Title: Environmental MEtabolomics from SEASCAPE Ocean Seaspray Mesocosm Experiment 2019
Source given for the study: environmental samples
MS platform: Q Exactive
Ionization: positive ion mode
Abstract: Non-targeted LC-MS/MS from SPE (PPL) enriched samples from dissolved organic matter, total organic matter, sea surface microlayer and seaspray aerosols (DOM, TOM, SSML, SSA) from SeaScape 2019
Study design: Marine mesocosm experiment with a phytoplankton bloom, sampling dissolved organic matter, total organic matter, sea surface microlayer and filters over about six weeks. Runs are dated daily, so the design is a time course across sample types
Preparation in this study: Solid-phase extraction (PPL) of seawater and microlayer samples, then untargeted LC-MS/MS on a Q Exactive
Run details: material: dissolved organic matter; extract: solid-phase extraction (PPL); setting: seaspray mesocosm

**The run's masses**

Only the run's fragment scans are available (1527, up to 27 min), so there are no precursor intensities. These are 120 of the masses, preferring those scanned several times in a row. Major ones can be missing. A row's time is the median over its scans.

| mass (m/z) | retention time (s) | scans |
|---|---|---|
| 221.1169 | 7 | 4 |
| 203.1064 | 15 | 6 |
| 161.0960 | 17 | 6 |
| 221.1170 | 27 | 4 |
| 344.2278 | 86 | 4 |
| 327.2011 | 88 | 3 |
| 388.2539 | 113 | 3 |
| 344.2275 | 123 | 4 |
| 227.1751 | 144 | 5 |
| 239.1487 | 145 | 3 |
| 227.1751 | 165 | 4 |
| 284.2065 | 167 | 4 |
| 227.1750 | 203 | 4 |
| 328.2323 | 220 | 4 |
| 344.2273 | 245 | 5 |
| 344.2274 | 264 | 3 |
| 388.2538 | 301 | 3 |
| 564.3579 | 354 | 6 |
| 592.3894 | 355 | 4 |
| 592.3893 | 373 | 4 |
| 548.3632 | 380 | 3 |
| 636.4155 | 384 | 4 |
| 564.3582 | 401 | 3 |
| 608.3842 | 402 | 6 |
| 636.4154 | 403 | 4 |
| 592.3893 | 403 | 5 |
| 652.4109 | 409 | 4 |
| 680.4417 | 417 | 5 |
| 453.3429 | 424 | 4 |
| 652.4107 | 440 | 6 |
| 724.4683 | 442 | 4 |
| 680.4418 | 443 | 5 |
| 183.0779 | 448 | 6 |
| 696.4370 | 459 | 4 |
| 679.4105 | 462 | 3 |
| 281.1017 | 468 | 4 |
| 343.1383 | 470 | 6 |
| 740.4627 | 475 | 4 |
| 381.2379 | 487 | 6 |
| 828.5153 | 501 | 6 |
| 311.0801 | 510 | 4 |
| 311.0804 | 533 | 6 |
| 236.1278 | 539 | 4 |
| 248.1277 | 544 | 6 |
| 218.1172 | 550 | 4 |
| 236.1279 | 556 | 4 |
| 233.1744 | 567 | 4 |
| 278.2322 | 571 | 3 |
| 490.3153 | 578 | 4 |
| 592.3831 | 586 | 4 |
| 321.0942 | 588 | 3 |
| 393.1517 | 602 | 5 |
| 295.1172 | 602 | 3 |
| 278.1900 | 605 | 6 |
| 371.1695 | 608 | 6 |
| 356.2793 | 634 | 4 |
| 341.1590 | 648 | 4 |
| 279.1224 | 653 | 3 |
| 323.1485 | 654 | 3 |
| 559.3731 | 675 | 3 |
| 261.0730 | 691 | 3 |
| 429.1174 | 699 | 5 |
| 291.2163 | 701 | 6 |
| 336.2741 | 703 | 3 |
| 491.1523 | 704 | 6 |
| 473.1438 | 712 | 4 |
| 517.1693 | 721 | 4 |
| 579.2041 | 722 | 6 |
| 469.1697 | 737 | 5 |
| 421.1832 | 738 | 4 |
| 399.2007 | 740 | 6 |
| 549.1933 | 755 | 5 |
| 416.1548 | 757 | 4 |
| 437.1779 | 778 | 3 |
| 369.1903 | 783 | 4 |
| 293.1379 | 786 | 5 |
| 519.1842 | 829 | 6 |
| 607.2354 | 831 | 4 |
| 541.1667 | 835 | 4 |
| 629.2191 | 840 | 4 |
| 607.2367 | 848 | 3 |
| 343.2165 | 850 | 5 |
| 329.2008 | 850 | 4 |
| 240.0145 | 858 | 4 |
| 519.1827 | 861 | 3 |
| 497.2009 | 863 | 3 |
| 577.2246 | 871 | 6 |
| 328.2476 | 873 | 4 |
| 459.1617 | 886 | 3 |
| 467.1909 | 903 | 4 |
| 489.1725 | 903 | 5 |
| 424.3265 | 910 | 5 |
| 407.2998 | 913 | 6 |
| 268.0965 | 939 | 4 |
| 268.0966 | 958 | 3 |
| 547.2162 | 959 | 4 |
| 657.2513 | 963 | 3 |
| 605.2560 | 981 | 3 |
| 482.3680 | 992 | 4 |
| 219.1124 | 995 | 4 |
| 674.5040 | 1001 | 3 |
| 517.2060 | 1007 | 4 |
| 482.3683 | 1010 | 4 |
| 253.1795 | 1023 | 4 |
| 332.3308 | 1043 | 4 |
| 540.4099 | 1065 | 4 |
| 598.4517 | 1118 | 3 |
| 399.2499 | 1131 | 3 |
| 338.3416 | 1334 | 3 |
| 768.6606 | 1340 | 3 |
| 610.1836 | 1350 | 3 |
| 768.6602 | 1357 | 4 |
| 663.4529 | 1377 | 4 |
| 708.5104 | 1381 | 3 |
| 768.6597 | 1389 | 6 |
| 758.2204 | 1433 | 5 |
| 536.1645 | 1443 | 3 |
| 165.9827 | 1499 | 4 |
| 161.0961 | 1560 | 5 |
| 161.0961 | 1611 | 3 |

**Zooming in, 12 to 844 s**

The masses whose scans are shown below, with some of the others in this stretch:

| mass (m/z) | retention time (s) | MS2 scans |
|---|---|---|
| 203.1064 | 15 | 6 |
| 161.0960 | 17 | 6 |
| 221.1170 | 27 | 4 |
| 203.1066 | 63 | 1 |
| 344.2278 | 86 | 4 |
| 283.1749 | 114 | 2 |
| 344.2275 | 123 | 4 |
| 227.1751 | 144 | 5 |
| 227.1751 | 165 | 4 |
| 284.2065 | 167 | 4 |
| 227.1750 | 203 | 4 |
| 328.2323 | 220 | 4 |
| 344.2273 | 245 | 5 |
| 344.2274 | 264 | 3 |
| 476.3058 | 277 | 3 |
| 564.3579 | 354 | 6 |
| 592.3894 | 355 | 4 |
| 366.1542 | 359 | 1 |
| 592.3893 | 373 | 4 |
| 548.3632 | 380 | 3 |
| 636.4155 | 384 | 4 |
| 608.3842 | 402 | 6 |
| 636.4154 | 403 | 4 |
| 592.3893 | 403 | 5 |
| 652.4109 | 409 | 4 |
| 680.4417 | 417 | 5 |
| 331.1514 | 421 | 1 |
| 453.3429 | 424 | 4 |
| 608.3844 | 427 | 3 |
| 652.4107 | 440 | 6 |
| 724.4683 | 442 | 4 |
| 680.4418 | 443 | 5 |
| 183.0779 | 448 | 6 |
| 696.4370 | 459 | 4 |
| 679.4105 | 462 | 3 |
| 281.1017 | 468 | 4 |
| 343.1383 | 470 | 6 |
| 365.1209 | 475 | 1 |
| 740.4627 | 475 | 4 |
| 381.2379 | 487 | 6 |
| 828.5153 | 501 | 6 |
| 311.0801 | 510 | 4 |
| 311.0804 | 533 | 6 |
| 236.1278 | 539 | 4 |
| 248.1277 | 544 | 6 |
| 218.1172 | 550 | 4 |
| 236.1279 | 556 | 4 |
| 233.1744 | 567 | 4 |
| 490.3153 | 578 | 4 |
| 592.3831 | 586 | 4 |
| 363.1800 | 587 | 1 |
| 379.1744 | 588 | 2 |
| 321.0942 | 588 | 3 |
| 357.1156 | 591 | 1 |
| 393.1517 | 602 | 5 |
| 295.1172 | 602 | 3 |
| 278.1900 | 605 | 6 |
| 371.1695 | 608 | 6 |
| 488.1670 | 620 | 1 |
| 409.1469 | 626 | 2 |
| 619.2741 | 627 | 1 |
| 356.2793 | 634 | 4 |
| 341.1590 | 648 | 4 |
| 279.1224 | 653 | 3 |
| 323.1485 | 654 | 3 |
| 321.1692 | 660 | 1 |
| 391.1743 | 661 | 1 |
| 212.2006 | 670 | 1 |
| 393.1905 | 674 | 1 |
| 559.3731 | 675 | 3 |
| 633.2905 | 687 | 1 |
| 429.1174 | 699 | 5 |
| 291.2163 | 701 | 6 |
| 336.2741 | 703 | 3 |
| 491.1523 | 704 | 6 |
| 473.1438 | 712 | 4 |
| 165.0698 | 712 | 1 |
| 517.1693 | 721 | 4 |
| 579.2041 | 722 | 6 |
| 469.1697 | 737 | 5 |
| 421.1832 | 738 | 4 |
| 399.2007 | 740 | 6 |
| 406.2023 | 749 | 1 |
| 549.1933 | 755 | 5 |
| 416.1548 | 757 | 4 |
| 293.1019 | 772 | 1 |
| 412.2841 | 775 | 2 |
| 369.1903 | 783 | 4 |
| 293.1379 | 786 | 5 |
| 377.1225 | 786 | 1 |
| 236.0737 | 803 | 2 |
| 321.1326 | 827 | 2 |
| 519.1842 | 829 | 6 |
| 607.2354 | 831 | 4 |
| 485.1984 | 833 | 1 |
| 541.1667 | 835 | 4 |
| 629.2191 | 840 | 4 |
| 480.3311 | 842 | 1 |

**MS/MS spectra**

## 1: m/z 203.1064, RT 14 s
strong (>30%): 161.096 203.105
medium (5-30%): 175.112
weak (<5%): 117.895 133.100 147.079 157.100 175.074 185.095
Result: Formula candidates: C13H15O2+, score 0.96. Assuming C13H15O2+: fragment formulas: 175.112 C12H15O+, 161.096 C11H13O+, 147.079 C10H11O+. Precursor loses CO to 175.112, C2H2O to 161.096.

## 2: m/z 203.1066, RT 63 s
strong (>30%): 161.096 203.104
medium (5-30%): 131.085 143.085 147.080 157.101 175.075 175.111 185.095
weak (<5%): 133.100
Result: Formula candidates: C13H15O2+, score 0.93. Assuming C13H15O2+: peaks explained: 185.095 C13H13O+, 175.111 C12H15O+, 175.075 C11H11O2+, 161.096 C11H13O+, 157.101 C12H13+, 147.080 C10H11O+, 143.085 C11H11+, 131.085 C10H11+. Precursor loses CO to 175.111, C2H2O to 161.096.

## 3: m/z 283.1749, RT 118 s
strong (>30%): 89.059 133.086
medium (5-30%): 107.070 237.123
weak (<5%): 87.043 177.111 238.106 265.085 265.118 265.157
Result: [M+H]+ of C12H26O7; probably Hexaethylene glycol, OCCOCCOCCOCCOCCOCCO or a near isomer. Likely class: Organooxygen compounds.
Possible structures for C12H26O7 [M+H]+ (probability):
Hexaethylene glycol, OCCOCCOCCOCCOCCOCCO (0.41)
none of these (0.59)
Peak assignments:
133.086 = C6H13O3+
107.070 = C4H11O3+
89.059 = C4H9O2+

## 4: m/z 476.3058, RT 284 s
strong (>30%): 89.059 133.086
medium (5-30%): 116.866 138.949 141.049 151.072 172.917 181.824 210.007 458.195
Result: [M+NH4]+ of C20H42O11, probably decaethylene glycol, OCCOCCOCCOCCOCCOCCOCCOCCOCCOCCO. Likely class: Organooxygen compounds.
Possible structures for C20H42O11 [M+NH4]+ (probability):
decaethylene glycol, OCCOCCOCCOCCOCCOCCOCCOCCOCCOCCO (0.77)
none of these (0.23)
Peak assignments:
133.086 = C6H13O3+
89.059 = C4H9O2+

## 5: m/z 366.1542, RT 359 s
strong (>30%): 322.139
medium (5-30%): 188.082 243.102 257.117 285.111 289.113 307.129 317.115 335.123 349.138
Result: Ion C18H24NO7+, likely [M+NH4]+ of C18H20O7; structure open.

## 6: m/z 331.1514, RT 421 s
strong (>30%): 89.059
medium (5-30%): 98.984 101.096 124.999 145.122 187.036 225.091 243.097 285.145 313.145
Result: Ion C12H28O8P+, likely [M+H]+ of C12H27O8P; structure open. Likely class: Organic phosphoric acids and derivatives.
Possible structures for C12H27O8P [M+H]+ (probability):
CCCCOCCOCCOP(=O)(O)OCCOCCO (in silico) (0.19)
CCCCOCCOCCOCCOCCOP(=O)(O)O (0.03)
none of these (0.78)
Peak assignments:
285.145 = C11H26O6P+ (CH2O2 lost)
187.036 = C4H12O6P+
145.122 = C8H17O2+
124.999 = C2H6O4P+
101.096 = C6H13O+
98.984 = H4O4P+
89.059 = C4H9O2+

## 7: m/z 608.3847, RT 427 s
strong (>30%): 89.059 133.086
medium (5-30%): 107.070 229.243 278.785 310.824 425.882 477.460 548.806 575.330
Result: [M+NH4]+ of C26H54O14, probably HO-PEG13-OH, OCCOCCOCCOCCOCCOCCOCCOCCOCCOCCOCCOCCOCCO.
Possible structures for C26H54O14 [M+NH4]+ (probability):
HO-PEG13-OH, OCCOCCOCCOCCOCCOCCOCCOCCOCCOCCOCCOCCOCCO (0.83)
none of these (0.17)
Peak assignments:
133.086 = C6H13O3+
107.070 = C4H11O3+
89.059 = C4H9O2+

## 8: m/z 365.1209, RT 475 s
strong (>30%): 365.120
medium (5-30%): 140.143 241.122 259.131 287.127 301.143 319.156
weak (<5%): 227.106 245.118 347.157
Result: Ion C16H22NaO8+, likely [M+Na]+ of C16H22O8; structure open. This ion alone may not settle the call.
Peak assignments:
365.120 = C16H22NaO8+ precursor
245.118 = C15H17O3+
227.106 = C15H15O2+

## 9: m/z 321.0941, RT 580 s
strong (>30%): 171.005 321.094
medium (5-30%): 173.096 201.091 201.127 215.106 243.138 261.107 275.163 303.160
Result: Unknown.

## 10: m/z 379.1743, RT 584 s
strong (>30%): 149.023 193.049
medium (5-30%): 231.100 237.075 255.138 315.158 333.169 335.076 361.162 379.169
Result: Ion C20H27O7+, likely [M+H]+ of C20H26O7; structure open.
Peak assignments:
333.169 = C19H25O5+ (CH2O2 lost)
315.158 = C19H23O4+ (CH2O2 + H2O lost)
255.138 = C17H19O2+
237.075 = C12H13O5+
231.100 = C14H15O3+
193.049 = C10H9O4+
149.023 = C8H5O3+

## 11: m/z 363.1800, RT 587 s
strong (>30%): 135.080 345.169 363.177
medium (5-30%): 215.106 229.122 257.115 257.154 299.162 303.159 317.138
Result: Ion C20H27O6+, likely [M+H]+ of C20H26O6; structure open.
Peak assignments:
363.177 = C20H27O6+ precursor
345.169 = C20H25O5+ (H2O lost)
317.138 = C18H21O5+ (C2H6O lost)
303.159 = C18H23O4+ (C2H4O2 lost)
257.154 = C17H21O2+
229.122 = C15H17O2+
215.106 = C14H15O2+
135.080 = C9H11O+

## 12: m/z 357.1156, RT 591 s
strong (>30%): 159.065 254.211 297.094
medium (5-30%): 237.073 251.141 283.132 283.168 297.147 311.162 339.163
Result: Ion C14H22NaO9+, likely [M+Na]+ of C14H22O9; structure open. This ion alone may not settle the call.
Peak assignments:
297.094 = C12H18NaO7+ (C2H4O2 lost)
237.073 = C10H14NaO5+
159.065 = C7H11O4+

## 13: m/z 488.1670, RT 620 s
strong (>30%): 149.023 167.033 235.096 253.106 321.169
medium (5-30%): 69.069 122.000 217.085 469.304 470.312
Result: Formula candidates: C26H27NNaO7+, score 0.67. Top candidate: [M+Na]+ of C26H27NO7. Assuming C26H27NNaO7+: assigned ions: 253.106 C13H17O5+, 235.096 C13H15O4+, 217.085 C13H13O3+, 167.033 C8H7O4+, 149.023 C8H5O3+, 69.069 C5H9+.

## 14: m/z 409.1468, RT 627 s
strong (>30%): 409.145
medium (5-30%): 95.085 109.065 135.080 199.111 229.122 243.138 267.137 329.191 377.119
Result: Tentative composition C18H26NaO9+. This ion alone may not settle the call.
Peak assignments:
409.145 = C18H26NaO9+ precursor
377.119 = C17H22NaO8+ (CH4O lost)
243.138 = C16H19O2+
229.122 = C15H17O2+
199.111 = C14H15O+
135.080 = C9H11O+
109.065 = C7H9O+
95.085 = C7H11+

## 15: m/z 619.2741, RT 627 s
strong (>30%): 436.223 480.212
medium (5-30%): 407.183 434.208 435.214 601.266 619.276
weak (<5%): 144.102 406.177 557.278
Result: Ion C33H39N4O8+, likely [M+H]+ of C33H38N4O8; structure open. Likely class: Tetrapyrroles and derivatives.
Peak assignments:
619.276 = C33H39N4O8+ precursor
601.266 = C33H37N4O7+ (H2O lost)
480.212 = C26H30N3O6+
436.223 = C25H30N3O4+
434.208 = C25H28N3O4+
144.102 = C7H14NO2+

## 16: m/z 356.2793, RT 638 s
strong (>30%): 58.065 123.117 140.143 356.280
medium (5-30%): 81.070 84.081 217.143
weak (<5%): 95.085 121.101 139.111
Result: The ion is C20H38NO4+. Likely class: Fatty Acyls.
Peak assignments:
356.280 = C20H38NO4+ precursor
217.143 = C11H21O4+
140.143 = C9H18N+
123.117 = C9H15+
84.081 = C5H10N+
81.070 = C6H9+
58.065 = C3H8N+

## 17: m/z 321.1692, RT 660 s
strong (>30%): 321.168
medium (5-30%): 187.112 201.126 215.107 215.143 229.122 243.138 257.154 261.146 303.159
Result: The ion is C18H25O5+.
Peak assignments:
321.168 = C18H25O5+ precursor
303.159 = C18H23O4+ (H2O lost)
243.138 = C16H19O2+ (C2H6O3 lost)
229.122 = C15H17O2+ (C3H8O3 lost)
215.143 = C15H19O+
215.107 = C14H15O2+
201.126 = C14H17O+
187.112 = C13H15O+

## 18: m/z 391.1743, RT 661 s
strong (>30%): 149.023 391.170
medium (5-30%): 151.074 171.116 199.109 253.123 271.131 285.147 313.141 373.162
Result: By mass alone: 171.116 C13H15+.

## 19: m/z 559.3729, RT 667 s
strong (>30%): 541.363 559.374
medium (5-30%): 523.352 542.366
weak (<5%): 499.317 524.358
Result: Tentative composition C32H51N2O6+.
Possible structures for C32H50N2O6 [M+H]+ (probability):
CC1CC(C)CC(C)C(O)C(C#N)=CC=CCC(C2CCCC2C(=O)N2CCOCC2)OC(=O)CC(O)C(C)C1 (0.12)
CC1(C)CC(C(CC(=O)O)NC(=O)CON=C2C=C3CCC4C(CCC5(C)C4CCC5(C)O)C3(C)CC2)CCO1 (0.04)
none of these (0.84)
Peak assignments:
559.374 = C32H51N2O6+ precursor
541.363 = C32H49N2O5+ (H2O lost)
523.352 = C32H47N2O4+ (2 H2O lost)

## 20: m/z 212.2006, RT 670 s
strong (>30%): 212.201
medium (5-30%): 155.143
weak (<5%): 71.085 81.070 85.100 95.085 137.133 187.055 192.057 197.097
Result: The ion is C13H26NO+.
Peak assignments:
212.201 = C13H26NO+ precursor
155.143 = C10H19O+ (C3H7N lost)
137.133 = C10H17+ (C3H9NO lost)
95.085 = C7H11+
85.100 = C6H13+
81.070 = C6H9+
71.085 = C5H11+

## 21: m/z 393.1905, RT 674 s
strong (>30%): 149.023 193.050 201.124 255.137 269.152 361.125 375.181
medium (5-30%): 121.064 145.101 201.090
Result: Ion C21H29O7+, likely [M+H]+ of C21H28O7; structure open.
Peak assignments:
255.137 = C17H19O2+
201.090 = C13H13O2+
193.050 = C10H9O4+
149.023 = C8H5O3+
145.101 = C11H13+
121.064 = C8H9O+

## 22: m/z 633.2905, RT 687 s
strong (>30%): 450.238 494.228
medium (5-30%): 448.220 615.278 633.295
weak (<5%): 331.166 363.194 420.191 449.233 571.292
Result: Ion C34H41N4O8+, likely [M+H]+ of C34H40N4O8; structure open.
Peak assignments:
633.295 = C34H41N4O8+ precursor
494.228 = C27H32N3O6+
450.238 = C26H32N3O4+
420.191 = C24H26N3O4+

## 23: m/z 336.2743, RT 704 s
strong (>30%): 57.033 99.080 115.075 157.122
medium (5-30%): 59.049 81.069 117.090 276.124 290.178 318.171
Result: Ion C17H38NO5+, likely [M+NH4]+ of C17H34O5; structure open. Likely class: Organooxygen compounds.
Peak assignments:
157.122 = C9H17O2+
117.090 = C6H13O2+
115.075 = C6H11O2+
99.080 = C6H11O+
81.069 = C6H9+
59.049 = C3H7O+
57.033 = C3H5O+

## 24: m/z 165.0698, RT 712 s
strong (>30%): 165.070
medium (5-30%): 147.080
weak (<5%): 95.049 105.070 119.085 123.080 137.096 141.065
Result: No confident match or formula.

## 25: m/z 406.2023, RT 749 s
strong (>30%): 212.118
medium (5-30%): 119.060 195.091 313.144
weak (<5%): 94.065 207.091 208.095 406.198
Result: The ion is C26H24N5+.
Peak assignments:
406.198 = C26H24N5+ precursor
313.144 = C20H17N4+ (C6H7N lost)
212.118 = C13H14N3+
195.091 = C13H11N2+
119.060 = C7H7N2+
94.065 = C6H8N+

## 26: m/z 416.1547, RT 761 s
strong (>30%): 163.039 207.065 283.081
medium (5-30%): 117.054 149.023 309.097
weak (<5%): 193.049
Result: Ion C18H26NO10+, likely [M+NH4]+ of C18H22O10; structure open.
Peak assignments:
309.097 = C15H17O7+
283.081 = C13H15O7+
207.065 = C11H11O4+
193.049 = C10H9O4+
163.039 = C9H7O3+
149.023 = C8H5O3+
117.054 = C5H9O3+

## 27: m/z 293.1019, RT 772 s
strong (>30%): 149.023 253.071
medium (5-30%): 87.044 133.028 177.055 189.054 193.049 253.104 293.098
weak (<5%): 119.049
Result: The ion is C15H17O6+.
Peak assignments:
293.098 = C15H17O6+ precursor
253.071 = C12H13O6+ (C3H4 lost)
193.049 = C10H9O4+
189.054 = C11H9O3+
177.055 = C10H9O3+
149.023 = C8H5O3+
133.028 = C8H5O2+
87.044 = C4H7O2+

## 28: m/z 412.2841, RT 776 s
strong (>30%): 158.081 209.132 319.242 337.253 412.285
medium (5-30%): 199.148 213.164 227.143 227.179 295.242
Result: The ion is C26H38NO3+. Likely class: Steroids and steroid derivatives.
Peak assignments:
412.285 = C26H38NO3+ precursor
337.253 = C24H33O+ (C2H5NO2 lost)
319.242 = C24H31+ (C2H7NO3 lost)
295.242 = C22H31+
227.179 = C17H23+
227.143 = C16H19O+
213.164 = C16H21+
209.132 = C16H17+
199.148 = C15H19+
158.081 = C7H12NO3+

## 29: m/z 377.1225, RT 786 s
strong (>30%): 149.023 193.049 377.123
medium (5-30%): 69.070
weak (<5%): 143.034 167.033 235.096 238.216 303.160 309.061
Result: Ion C19H21O8+, likely [M+H]+ of C19H20O8; structure open.
Peak assignments:
377.123 = C19H21O8+ precursor
235.096 = C13H15O4+
193.049 = C10H9O4+
149.023 = C8H5O3+
143.034 = C6H7O4+
69.070 = C5H9+

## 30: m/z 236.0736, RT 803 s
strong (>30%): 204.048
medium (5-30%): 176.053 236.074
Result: Ion C12H14NO2S+, likely [M+H]+ of C12H13NO2S; structure open.
Peak assignments:
236.074 = C12H14NO2S+ precursor
204.048 = C11H10NOS+ (CH4O lost)
176.053 = C10H10NS+ (C2H4O2 lost)

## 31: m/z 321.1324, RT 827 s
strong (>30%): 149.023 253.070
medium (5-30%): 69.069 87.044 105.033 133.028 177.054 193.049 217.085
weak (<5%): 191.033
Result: Ion C17H21O6+, likely [M+H]+ of C17H20O6; structure open.
Peak assignments:
253.070 = C12H13O6+ (C5H8 lost)
217.085 = C13H13O3+
193.049 = C10H9O4+
177.054 = C10H9O3+
149.023 = C8H5O3+
133.028 = C8H5O2+
105.033 = C7H5O+
87.044 = C4H7O2+
69.069 = C5H9+

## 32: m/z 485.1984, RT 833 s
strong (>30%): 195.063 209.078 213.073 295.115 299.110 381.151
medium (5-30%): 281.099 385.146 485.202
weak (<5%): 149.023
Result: Ion C21H34NaO11+, likely [M+Na]+ of C21H34O11; structure open. Likely class: Carboxylic acids and derivatives.
Possible structures for C21H34O11 [M+Na]+ (probability):
COC(=O)CC(C)OC(=O)CC(C)OC(=O)CC(C)OC(=O)CC(C)OC(=O)CC(C)O (in silico) (0.23)
none of these (0.77)
Peak assignments:
485.202 = C21H34NaO11+ precursor
385.146 = C16H26NaO9+
381.151 = C17H26NaO8+
299.110 = C12H20NaO7+
295.115 = C13H20NaO6+
281.099 = C12H18NaO6+
213.073 = C8H14NaO5+
209.078 = C9H14NaO4+
195.063 = C8H12NaO4+
149.023 = C8H5O3+

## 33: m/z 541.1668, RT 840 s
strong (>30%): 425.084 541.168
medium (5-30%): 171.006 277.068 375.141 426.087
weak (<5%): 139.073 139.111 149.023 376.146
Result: Ion C26H30NaO11+, likely [M+Na]+ of C26H30O11; structure open. Likely class: Carboxylic acids and derivatives.
Peak assignments:
541.168 = C26H30NaO11+ precursor
425.084 = C20H18NaO9+
375.141 = C18H24NaO7+
277.068 = C12H14NaO6+
149.023 = C8H5O3+
139.111 = C9H15O+
139.073 = C6H12NaO2+

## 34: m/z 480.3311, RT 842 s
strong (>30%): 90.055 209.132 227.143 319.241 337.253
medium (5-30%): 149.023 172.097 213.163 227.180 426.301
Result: Tentative: Ala-CA (C27H45NO6, [M+H]+), C(CC(C)C1CCC2C3C(O)CC4CC(O)CCC4(C)C3CC(O)C12C)C(=O)NC(C)C(=O)O, or a close isomer.
Peak assignments:
337.253 = C24H33O+
319.241 = C24H31+
227.180 = C17H23+
227.143 = C16H19O+
213.163 = C16H21+
209.132 = C16H17+
172.097 = C8H14NO3+
90.055 = C3H8NO2+

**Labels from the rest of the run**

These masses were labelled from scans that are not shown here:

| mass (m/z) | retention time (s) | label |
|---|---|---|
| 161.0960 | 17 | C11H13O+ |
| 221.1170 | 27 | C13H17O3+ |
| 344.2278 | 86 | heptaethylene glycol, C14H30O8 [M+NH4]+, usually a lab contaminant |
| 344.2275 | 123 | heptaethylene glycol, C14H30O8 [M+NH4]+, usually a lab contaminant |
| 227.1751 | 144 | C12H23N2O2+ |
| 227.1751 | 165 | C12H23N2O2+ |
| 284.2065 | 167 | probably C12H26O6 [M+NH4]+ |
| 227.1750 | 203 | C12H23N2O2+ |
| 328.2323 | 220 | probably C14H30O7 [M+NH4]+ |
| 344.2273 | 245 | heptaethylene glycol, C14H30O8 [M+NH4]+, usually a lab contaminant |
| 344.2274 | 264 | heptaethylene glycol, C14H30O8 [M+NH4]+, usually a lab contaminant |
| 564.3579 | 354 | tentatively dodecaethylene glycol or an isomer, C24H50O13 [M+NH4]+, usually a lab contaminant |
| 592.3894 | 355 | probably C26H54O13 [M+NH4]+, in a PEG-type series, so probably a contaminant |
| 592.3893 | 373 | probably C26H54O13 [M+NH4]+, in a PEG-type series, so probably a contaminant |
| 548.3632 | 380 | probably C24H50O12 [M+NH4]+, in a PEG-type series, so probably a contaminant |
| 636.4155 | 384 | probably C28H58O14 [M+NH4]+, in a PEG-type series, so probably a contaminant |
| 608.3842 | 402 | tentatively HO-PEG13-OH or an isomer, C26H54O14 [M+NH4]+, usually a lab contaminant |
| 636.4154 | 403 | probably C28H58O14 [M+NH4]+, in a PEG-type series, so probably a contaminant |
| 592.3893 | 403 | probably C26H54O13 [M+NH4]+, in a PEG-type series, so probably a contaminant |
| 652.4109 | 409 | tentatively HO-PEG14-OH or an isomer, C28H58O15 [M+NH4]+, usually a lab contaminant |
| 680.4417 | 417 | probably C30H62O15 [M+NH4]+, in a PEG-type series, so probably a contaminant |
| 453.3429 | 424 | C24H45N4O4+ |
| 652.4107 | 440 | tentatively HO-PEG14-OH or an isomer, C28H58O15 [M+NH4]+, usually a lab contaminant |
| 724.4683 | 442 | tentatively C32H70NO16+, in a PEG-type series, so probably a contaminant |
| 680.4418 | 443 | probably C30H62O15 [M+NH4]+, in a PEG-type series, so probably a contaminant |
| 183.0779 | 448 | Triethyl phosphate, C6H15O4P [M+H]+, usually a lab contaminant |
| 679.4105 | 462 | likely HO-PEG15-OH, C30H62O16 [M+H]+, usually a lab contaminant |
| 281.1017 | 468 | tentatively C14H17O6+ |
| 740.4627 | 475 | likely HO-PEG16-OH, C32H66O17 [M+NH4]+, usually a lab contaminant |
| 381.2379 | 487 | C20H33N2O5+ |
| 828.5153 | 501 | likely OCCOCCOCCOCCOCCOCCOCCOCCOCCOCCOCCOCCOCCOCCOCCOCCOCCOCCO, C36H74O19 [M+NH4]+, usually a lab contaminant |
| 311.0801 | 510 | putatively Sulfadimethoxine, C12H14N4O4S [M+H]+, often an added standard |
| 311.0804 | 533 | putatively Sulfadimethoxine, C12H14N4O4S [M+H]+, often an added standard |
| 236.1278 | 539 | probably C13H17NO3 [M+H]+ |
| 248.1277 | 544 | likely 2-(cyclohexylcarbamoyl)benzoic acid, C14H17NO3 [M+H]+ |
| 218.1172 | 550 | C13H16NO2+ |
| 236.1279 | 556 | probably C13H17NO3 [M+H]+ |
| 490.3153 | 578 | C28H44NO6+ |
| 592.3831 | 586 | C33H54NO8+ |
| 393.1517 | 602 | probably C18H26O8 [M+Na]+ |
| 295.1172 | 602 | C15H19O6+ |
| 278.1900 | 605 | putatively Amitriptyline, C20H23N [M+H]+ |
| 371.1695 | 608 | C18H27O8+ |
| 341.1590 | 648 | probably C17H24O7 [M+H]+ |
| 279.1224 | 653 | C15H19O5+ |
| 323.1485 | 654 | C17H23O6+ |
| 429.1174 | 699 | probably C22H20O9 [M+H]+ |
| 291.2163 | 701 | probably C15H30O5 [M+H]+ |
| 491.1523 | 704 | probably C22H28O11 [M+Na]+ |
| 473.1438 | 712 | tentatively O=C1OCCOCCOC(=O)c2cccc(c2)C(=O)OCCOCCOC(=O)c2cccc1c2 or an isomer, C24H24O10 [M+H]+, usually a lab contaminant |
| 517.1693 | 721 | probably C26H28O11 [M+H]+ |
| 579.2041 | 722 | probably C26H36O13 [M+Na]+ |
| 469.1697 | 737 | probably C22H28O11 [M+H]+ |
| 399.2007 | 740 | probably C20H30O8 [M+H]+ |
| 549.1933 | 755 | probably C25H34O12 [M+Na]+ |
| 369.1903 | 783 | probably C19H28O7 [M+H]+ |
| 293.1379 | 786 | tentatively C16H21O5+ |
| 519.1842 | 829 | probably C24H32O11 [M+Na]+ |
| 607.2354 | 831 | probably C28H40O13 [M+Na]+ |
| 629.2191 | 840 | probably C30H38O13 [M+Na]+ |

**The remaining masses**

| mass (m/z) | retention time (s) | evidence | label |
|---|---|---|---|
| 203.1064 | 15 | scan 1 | unknown |
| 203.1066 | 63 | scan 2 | unknown |
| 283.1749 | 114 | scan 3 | likely Hexaethylene glycol or an isomer, C12H26O7 [M+H]+, usually a lab contaminant |
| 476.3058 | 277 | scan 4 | likely decaethylene glycol, C20H42O11 [M+NH4]+, usually a lab contaminant |
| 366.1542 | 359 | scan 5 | probably C18H20O7 [M+NH4]+ |
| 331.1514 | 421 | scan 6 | probably C12H27O8P [M+H]+ |
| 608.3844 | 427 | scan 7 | likely HO-PEG13-OH, C26H54O14 [M+NH4]+, usually a lab contaminant |
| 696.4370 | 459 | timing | probably [M+NH4]+ of the molecule that gives 679.4105 (likely HO-PEG15-OH), usually a lab contaminant |
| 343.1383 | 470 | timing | probably [M+H]+ of the molecule that gives 365.1209 (C16H22O8) |
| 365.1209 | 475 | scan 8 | probably C16H22O8 [M+Na]+ |
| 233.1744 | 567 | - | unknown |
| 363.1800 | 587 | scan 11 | probably C20H26O6 [M+H]+ |
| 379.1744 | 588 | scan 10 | probably C20H26O7 [M+H]+ |
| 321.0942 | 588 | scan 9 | unknown |
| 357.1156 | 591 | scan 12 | probably C14H22O9 [M+Na]+ |
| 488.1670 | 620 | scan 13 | unknown |
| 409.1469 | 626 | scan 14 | tentatively C18H26NaO9+ |
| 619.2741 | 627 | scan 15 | probably C33H38N4O8 [M+H]+ |
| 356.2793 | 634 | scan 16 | C20H38NO4+ |
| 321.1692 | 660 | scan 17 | C18H25O5+ |
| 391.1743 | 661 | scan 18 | unknown |
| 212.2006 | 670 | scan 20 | C13H26NO+ |
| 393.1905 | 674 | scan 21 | probably C21H28O7 [M+H]+ |
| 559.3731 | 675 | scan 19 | tentatively C32H51N2O6+ |
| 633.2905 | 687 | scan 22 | probably C34H40N4O8 [M+H]+ |
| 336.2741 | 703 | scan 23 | probably C17H34O5 [M+NH4]+ |
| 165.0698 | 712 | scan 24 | unknown |
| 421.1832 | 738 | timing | probably [M+Na]+ of the molecule that gives 399.2007 (C20H30O8) |
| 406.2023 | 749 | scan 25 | C26H24N5+ |
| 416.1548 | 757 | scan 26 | probably C18H22O10 [M+NH4]+ |
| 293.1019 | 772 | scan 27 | C15H17O6+ |
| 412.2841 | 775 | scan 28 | C26H38NO3+ |
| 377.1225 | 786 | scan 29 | probably C19H20O8 [M+H]+ |
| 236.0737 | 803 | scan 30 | probably C12H13NO2S [M+H]+ |
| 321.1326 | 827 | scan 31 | probably C17H20O6 [M+H]+ |
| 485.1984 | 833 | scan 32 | probably C21H34O11 [M+Na]+ |
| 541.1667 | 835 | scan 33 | probably C26H30O11 [M+Na]+ |
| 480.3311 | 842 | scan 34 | tentatively Ala-CA or an isomer, C27H45NO6 [M+H]+ |

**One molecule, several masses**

- At 462 s, 2 masses probably come from one molecule, likely HO-PEG15-OH (C30H62O16), usually a lab contaminant: 679.4105 [M+H]+ and 696.4370 [M+NH4]+.
- At 475 s, 2 masses probably come from one molecule, C16H22O8: 365.1209 [M+Na]+ and 343.1383 [M+H]+.
- At 740 s, 2 masses probably come from one molecule, C20H30O8: 399.2007 [M+H]+ and 421.1832 [M+Na]+.